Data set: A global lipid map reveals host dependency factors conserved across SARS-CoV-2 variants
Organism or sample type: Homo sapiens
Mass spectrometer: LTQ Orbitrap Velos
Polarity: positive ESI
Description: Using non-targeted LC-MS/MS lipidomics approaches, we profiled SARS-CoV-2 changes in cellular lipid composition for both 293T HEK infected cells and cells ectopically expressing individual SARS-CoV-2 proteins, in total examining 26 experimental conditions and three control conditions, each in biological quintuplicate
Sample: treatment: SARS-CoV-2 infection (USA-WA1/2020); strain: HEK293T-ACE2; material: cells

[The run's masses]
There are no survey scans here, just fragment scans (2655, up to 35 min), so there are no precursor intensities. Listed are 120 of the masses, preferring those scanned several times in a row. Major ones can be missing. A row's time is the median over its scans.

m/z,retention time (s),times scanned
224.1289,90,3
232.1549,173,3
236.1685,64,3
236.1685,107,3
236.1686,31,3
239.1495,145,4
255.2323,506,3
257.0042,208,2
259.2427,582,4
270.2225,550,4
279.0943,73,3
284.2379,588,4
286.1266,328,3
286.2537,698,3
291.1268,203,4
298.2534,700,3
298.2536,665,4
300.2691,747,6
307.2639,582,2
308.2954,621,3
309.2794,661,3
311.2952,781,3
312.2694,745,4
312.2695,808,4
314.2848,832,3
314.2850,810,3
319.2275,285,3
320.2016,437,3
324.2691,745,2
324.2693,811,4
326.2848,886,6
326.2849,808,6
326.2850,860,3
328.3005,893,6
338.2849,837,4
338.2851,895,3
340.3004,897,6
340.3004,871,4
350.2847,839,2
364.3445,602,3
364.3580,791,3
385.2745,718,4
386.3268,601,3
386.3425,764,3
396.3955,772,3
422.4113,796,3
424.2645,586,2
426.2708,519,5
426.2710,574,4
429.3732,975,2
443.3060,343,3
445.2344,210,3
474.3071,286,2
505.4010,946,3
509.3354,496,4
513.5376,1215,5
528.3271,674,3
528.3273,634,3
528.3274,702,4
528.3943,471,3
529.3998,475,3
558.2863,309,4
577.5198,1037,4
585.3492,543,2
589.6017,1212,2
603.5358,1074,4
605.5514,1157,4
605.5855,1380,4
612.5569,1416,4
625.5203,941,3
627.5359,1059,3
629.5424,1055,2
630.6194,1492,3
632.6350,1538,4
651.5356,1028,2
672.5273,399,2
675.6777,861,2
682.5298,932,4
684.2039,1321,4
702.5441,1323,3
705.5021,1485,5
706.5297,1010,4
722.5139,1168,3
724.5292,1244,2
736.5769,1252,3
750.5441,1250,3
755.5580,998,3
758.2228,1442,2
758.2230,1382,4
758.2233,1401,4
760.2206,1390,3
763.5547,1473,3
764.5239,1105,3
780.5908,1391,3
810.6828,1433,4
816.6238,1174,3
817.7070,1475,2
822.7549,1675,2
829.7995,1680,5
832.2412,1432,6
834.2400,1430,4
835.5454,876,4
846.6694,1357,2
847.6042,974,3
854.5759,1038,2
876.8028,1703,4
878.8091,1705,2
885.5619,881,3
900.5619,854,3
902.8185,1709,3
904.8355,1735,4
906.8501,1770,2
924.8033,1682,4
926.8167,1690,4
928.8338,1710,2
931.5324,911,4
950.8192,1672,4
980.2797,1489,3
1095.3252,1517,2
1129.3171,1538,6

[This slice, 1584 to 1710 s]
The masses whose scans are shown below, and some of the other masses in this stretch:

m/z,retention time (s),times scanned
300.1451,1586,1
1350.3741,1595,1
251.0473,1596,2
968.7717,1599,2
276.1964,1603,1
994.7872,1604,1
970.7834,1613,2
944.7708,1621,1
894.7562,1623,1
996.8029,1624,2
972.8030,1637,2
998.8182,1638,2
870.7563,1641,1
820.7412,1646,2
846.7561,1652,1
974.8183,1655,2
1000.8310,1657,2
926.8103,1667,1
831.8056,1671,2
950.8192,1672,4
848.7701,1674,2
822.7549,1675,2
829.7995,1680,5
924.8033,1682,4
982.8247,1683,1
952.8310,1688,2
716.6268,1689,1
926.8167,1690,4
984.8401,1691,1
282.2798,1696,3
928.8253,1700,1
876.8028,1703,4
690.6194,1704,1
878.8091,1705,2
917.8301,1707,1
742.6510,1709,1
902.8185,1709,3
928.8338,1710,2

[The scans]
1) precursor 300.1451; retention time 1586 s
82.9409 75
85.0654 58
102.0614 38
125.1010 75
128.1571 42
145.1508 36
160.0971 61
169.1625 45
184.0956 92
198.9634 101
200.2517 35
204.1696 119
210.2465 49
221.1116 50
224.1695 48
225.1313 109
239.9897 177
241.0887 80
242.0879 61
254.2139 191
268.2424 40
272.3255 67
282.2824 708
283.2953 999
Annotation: Low-mass fragments fit 160.0971 C7H14NO3+, 85.0654 C5H9O+. No confident formula. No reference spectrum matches.

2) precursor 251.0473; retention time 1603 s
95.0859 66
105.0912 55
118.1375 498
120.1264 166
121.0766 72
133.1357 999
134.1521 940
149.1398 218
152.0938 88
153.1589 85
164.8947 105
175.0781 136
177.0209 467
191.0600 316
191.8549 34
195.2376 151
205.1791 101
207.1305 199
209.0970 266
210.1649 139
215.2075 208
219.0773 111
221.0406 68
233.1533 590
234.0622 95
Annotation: Low-mass fragments fit 121.0766 C7H9N2+. No confident formula. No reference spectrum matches.

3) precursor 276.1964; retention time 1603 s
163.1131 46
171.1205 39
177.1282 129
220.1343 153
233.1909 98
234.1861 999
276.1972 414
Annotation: Composition C17H26NO2+; not identified further.
Fragment ions: 163.1131 C11H15O+ | 177.1282 C12H17O+ (loss of C5H9NO) | 220.1343 C13H18NO2+ (loss of C4H8) | 233.1909 C16H25O+ (loss of HNCO) | 234.1861 C15H24NO+ (loss of C2H2O) | 276.1972 precursor

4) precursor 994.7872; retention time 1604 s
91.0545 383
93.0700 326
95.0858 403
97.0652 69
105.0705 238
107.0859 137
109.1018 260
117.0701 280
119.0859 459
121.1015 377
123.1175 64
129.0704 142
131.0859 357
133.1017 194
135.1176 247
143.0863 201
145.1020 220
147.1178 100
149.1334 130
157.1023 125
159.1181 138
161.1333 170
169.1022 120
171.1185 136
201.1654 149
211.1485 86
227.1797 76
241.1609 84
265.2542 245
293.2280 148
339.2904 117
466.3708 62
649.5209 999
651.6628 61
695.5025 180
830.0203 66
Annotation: triacylglycerol; TG 62:13; C65H100O6; [M+NH4]+.
Fragment ions: 91.0545 C7H7+ | 93.0700 C7H9+ | 95.0858 C7H11+ | 97.0652 C6H9O+ | 105.0705 C8H9+ | 107.0859 C8H11+ | 109.1018 C8H13+ | 117.0701 C9H9+ | 119.0859 C9H11+ | 121.1015 C9H13+ | 123.1175 C9H15+ | 129.0704 C10H9+ | 131.0859 C10H11+ | 133.1017 C10H13+ | 135.1176 C10H15+ | 143.0863 C11H11+ | 145.1020 C11H13+ | 147.1178 C11H15+ | 149.1334 C11H17+ | 157.1023 C12H13+ | 159.1181 C12H15+ | 161.1333 C12H17+ | 169.1022 C13H13+ | 211.1485 C16H19+ | 227.1797 C17H23+ | 265.2542 C18H33O+ | 293.2280 C22H29+ | 339.2904 C21H39O3+ | 466.3708 C31H48NO2+ | 649.5209 C43H69O4+

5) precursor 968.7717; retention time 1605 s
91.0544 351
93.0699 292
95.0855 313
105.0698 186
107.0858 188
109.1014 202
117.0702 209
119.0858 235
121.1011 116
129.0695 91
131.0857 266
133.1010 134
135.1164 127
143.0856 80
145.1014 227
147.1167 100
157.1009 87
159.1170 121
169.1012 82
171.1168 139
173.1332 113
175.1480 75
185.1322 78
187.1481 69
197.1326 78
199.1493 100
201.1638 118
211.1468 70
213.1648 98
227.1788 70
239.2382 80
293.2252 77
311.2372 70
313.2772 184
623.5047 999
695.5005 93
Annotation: C63H98O6, seen as [M+NH4]+: TG 60:12.
Fragment ions: 91.0544 C7H7+ | 93.0699 C7H9+ | 95.0855 C7H11+ | 105.0698 C8H9+ | 107.0858 C8H11+ | 109.1014 C8H13+ | 117.0702 C9H9+ | 119.0858 C9H11+ | 121.1011 C9H13+ | 129.0695 C10H9+ | 131.0857 C10H11+ | 133.1010 C10H13+ | 135.1164 C10H15+ | 143.0856 C11H11+ | 145.1014 C11H13+ | 147.1167 C11H15+ | 157.1009 C12H13+ | 159.1170 C12H15+ | 169.1012 C13H13+ | 171.1168 C13H15+ | 173.1332 C13H17+ | 175.1480 C13H19+ | 185.1322 C14H17+ | 187.1481 C14H19+ | 197.1326 C15H17+ | 199.1493 C15H19+ | 201.1638 C15H21+ | 213.1648 C16H21+ | 239.2382 C16H31O+ | 311.2372 C22H31O+ | 313.2772 C22H35N+• | 623.5047 C41H67O4+

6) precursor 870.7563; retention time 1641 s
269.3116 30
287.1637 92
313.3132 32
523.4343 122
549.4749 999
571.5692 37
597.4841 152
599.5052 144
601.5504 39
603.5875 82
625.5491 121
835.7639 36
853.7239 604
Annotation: Composition C55H100NO6+; not identified further. Class: Glycerolipids.
Fragment ions: 549.4749 C34H63NO4+• | 599.5052 C39H67O4+ | 603.5875 C44H75+

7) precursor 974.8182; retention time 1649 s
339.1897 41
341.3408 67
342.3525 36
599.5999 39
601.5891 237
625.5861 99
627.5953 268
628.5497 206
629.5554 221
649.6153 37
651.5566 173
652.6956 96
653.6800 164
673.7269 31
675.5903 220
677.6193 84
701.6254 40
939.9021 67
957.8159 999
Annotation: Composition C63H108NO6+; not identified further. Class: Glycerolipids.
Fragment ions: 627.5953 C39H79O5+ | 629.5554 C44H71NO+• | 651.5566 C40H75O6+ | 653.6800 C43H89O3+ | 701.6254 C49H81O2+ | 957.8159 C63H107NO5+•

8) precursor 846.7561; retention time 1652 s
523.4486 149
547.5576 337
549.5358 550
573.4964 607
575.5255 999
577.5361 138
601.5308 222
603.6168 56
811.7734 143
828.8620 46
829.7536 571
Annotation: Composition C53H100NO6+; not identified further. Class: Glycerolipids.
Fragment ions: 575.5255 C34H71O6+ | 829.7536 C53H99NO5+•

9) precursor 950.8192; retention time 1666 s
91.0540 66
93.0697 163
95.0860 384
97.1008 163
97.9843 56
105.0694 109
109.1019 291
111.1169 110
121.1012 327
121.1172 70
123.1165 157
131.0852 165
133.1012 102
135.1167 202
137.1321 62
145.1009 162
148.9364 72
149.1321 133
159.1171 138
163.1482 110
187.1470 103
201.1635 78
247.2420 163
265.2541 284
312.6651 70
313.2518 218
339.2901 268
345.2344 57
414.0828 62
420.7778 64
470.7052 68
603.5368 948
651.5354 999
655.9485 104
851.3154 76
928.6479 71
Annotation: triacylglycerol; TG 58:7; C61H104O6; [M+NH4]+. Sum composition; the individual chains are not resolved.
Fragment ions: 91.0540 C7H7+ | 93.0697 C7H9+ | 95.0860 C7H11+ | 97.1008 C7H13+ | 105.0694 C8H9+ | 109.1019 C8H13+ | 111.1169 C8H15+ | 121.1012 C9H13+ | 123.1165 C9H15+ | 131.0852 C10H11+ | 133.1012 C10H13+ | 135.1167 C10H15+ | 137.1321 C10H17+ | 145.1009 C11H13+ | 149.1321 C11H17+ | 159.1171 C12H15+ | 163.1482 C12H19+ | 201.1635 C15H21+ | 247.2420 C18H31+ | 265.2541 C18H33O+ | 339.2901 C21H39O3+ | 603.5368 C39H71O4+ | 651.5354 C43H71O4+

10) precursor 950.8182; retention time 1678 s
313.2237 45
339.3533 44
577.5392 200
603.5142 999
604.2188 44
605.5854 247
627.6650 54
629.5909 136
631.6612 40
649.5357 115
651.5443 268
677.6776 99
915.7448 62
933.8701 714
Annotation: Composition C61H108NO6+; not identified further. Class: Glycerolipids.
Fragment ions: 603.5142 C42H67O2+ | 629.5909 C45H75N+• | 651.5443 C39H73NO6+•

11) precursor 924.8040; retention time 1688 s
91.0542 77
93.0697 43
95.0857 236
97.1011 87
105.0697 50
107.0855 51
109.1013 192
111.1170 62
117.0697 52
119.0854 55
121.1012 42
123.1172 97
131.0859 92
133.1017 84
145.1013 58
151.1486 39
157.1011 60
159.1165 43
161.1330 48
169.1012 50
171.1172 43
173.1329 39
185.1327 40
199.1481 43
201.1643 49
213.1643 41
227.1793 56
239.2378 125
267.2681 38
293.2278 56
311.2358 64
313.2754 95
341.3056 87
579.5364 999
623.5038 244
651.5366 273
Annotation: [M+NH4]+ of TG 56:6, C59H102O6 (rule-based lipid annotation). Only the total of carbons and double bonds is known.
Fragment ions: 91.0542 C7H7+ | 93.0697 C7H9+ | 95.0857 C7H11+ | 97.1011 C7H13+ | 105.0697 C8H9+ | 107.0855 C8H11+ | 109.1013 C8H13+ | 111.1170 C8H15+ | 117.0697 C9H9+ | 119.0854 C9H11+ | 121.1012 C9H13+ | 123.1172 C9H15+ | 131.0859 C10H11+ | 133.1017 C10H13+ | 145.1013 C11H13+ | 157.1011 C12H13+ | 159.1165 C12H15+ | 161.1330 C12H17+ | 169.1012 C13H13+ | 171.1172 C13H15+ | 185.1327 C14H17+ | 199.1481 C15H19+ | 201.1643 C15H21+ | 213.1643 C16H21+ | 227.1793 C17H23+ | 239.2378 C16H31O+ | 293.2278 C22H29+ | 313.2754 C19H37O3+ | 341.3056 C21H41O3+ | 579.5364 C37H71O4+ | 623.5038 C41H67O4+ | 651.5366 C43H71O4+

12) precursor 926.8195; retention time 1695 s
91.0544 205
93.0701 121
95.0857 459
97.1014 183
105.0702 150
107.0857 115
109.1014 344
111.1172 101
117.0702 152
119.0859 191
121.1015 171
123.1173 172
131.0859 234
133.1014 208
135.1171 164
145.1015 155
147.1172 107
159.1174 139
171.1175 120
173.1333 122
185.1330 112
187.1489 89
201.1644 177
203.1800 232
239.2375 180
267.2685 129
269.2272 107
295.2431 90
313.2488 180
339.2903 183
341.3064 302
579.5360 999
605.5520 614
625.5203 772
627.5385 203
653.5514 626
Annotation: Level 3: TG 56:5 | C59H104O6 | [M+NH4]+.
Fragment ions: 91.0544 C7H7+ | 93.0701 C7H9+ | 95.0857 C7H11+ | 97.1014 C7H13+ | 105.0702 C8H9+ | 107.0857 C8H11+ | 109.1014 C8H13+ | 111.1172 C8H15+ | 117.0702 C9H9+ | 119.0859 C9H11+ | 121.1015 C9H13+ | 123.1173 C9H15+ | 131.0859 C10H11+ | 133.1014 C10H13+ | 135.1171 C10H15+ | 145.1015 C11H13+ | 147.1172 C11H15+ | 159.1174 C12H15+ | 171.1175 C13H15+ | 173.1333 C13H17+ | 185.1330 C14H17+ | 187.1489 C14H19+ | 201.1644 C15H21+ | 203.1800 C15H23+ | 239.2375 C16H31O+ | 267.2685 C18H35O+ | 269.2272 C20H29+ | 295.2431 C22H31+ | 339.2903 C21H39O3+ | 341.3064 C21H41O3+ | 579.5360 C37H71O4+ | 605.5520 C39H73O4+ | 625.5203 C41H69O4+ | 627.5385 C41H71O4+ | 653.5514 C43H73O4+

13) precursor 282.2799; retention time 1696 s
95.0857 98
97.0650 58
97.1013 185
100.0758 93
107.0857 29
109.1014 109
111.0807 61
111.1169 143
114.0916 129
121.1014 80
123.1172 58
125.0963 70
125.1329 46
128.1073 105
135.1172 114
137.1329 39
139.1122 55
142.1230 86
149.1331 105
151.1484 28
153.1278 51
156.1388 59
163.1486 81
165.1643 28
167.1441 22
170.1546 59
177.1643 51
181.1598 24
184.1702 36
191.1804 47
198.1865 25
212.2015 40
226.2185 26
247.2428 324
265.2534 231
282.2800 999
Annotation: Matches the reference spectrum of FA 18:1 amide: C18H35NO, ion [M+H]+. (fatty acid amide).
Fragment ions: 95.0857 C7H11+ | 97.0650 C6H9O+ | 97.1013 C7H13+ | 100.0758 C5H10NO+ | 107.0857 C8H11+ | 109.1014 C8H13+ | 111.0807 C7H11O+ | 111.1169 C8H15+ | 114.0916 C6H12NO+ | 121.1014 C9H13+ | 123.1172 C9H15+ | 125.0963 C8H13O+ | 125.1329 C9H17+ | 128.1073 C7H14NO+ | 135.1172 C10H15+ | 137.1329 C10H17+ | 139.1122 C9H15O+ | 142.1230 C8H16NO+ | 149.1331 C11H17+ | 151.1484 C11H19+ | 153.1278 C10H17O+ | 156.1388 C9H18NO+ | 165.1643 C12H21+ | 167.1441 C11H19O+ | 170.1546 C10H20NO+ | 181.1598 C12H21O+ | 184.1702 C11H22NO+ (loss of C7H14) | 198.1865 C12H24NO+ (loss of C6H12) | 212.2015 C13H26NO+ (loss of C5H10) | 247.2428 C18H31+ (loss of H2O + NH3) | 265.2534 C18H33O+ (loss of NH3) | 282.2800 precursor

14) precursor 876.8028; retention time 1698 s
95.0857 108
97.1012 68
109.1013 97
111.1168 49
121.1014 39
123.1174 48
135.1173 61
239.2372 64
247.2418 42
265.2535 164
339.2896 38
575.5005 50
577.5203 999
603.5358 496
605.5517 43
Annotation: triacylglycerol; TG 52:2; C55H102O6; [M+NH4]+. Sum composition; the individual chains are not resolved.
Fragment ions: 95.0857 C7H11+ | 97.1012 C7H13+ | 109.1013 C8H13+ | 111.1168 C8H15+ | 123.1174 C9H15+ | 135.1173 C10H15+ | 239.2372 C16H31O+ | 247.2418 C18H31+ | 265.2535 C18H33O+ | 577.5203 C37H69O4+ | 603.5358 C39H71O4+ | 605.5517 C39H73O4+

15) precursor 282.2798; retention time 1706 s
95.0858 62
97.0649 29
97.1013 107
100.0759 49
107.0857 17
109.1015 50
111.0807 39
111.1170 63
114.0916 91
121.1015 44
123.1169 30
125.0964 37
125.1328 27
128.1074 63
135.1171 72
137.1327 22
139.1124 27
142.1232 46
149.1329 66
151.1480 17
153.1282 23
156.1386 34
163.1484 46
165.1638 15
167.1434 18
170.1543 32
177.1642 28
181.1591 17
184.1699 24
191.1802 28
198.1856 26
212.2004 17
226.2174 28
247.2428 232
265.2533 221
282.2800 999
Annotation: C18H35NO, seen as [M+H]+: FA 18:1 amide. Double-bond position and branching are not determined. Class: fatty acid amide.
Fragment ions: 95.0858 C7H11+ | 97.0649 C6H9O+ | 97.1013 C7H13+ | 100.0759 C5H10NO+ | 107.0857 C8H11+ | 109.1015 C8H13+ | 111.0807 C7H11O+ | 111.1170 C8H15+ | 114.0916 C6H12NO+ | 121.1015 C9H13+ | 123.1169 C9H15+ | 125.0964 C8H13O+ | 125.1328 C9H17+ | 128.1074 C7H14NO+ | 135.1171 C10H15+ | 137.1327 C10H17+ | 139.1124 C9H15O+ | 142.1232 C8H16NO+ | 149.1329 C11H17+ | 151.1480 C11H19+ | 153.1282 C10H17O+ | 156.1386 C9H18NO+ | 165.1638 C12H21+ | 167.1434 C11H19O+ | 170.1543 C10H20NO+ | 181.1591 C12H21O+ | 184.1699 C11H22NO+ (loss of C7H14) | 198.1856 C12H24NO+ (loss of C6H12) | 226.2174 C14H28NO+ (loss of C4H8) | 247.2428 C18H31+ (loss of H2O + NH3) | 265.2533 C18H33O+ (loss of NH3) | 282.2800 precursor

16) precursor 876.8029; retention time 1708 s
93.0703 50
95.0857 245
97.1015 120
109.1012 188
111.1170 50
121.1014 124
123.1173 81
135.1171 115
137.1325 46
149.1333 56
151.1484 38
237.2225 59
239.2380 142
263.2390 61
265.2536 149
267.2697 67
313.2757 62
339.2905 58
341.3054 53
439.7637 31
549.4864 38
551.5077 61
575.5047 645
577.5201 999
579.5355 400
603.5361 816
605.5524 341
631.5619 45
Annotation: Lipid: TG 52:2 (C55H102O6, [M+NH4]+).
Fragment ions: 93.0703 C7H9+ | 95.0857 C7H11+ | 97.1015 C7H13+ | 109.1012 C8H13+ | 111.1170 C8H15+ | 121.1014 C9H13+ | 123.1173 C9H15+ | 135.1171 C10H15+ | 137.1325 C10H17+ | 149.1333 C11H17+ | 237.2225 C16H29O+ | 239.2380 C16H31O+ | 265.2536 C18H33O+ | 267.2697 C18H35O+ | 339.2905 C21H39O3+ | 341.3054 C21H41O3+ | 575.5047 C37H67O4+ | 577.5201 C37H69O4+ | 579.5355 C37H71O4+ | 603.5361 C39H71O4+ | 605.5524 C39H73O4+

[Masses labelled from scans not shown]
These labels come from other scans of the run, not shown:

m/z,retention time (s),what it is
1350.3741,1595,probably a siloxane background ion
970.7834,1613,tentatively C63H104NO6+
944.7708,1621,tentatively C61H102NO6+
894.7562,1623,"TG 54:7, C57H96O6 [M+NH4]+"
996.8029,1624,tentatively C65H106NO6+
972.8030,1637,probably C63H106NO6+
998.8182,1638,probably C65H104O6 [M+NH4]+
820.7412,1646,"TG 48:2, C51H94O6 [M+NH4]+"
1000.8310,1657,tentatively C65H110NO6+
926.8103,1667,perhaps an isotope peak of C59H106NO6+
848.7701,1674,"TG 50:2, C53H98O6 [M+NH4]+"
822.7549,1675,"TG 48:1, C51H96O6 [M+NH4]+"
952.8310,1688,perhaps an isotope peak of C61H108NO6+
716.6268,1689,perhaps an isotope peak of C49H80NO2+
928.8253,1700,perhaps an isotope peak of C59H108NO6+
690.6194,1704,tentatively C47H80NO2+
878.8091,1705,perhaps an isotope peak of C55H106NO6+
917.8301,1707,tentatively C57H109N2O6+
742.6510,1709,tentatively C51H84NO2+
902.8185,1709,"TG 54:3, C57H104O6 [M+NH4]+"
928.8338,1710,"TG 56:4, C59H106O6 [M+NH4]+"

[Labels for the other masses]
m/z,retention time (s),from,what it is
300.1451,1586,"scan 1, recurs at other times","no label (perhaps background, or a peak's tail)"
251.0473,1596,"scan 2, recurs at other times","no label (perhaps background, or a peak's tail)"
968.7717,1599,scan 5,"putatively TG 60:12, C63H98O6 [M+NH4]+"
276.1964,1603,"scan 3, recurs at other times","C17H26NO2+ (perhaps background, or a peak's tail)"
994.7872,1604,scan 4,"TG 62:13, C65H100O6 [M+NH4]+"
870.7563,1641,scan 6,C55H100NO6+
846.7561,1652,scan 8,C53H100NO6+
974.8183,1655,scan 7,C63H108NO6+
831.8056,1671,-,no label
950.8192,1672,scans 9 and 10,"TG 58:7, C61H104O6 [M+NH4]+"
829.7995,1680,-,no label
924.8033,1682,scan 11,"TG 56:6, C59H102O6 [M+NH4]+"
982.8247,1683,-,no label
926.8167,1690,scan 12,"TG 56:5, C59H104O6 [M+NH4]+"
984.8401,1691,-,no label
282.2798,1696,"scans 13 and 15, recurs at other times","putatively FA 18:1 amide, C18H35NO [M+H]+, usually a lab contaminant (perhaps background, or a peak's tail)"
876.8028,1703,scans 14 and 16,"TG 52:2, C55H102O6 [M+NH4]+"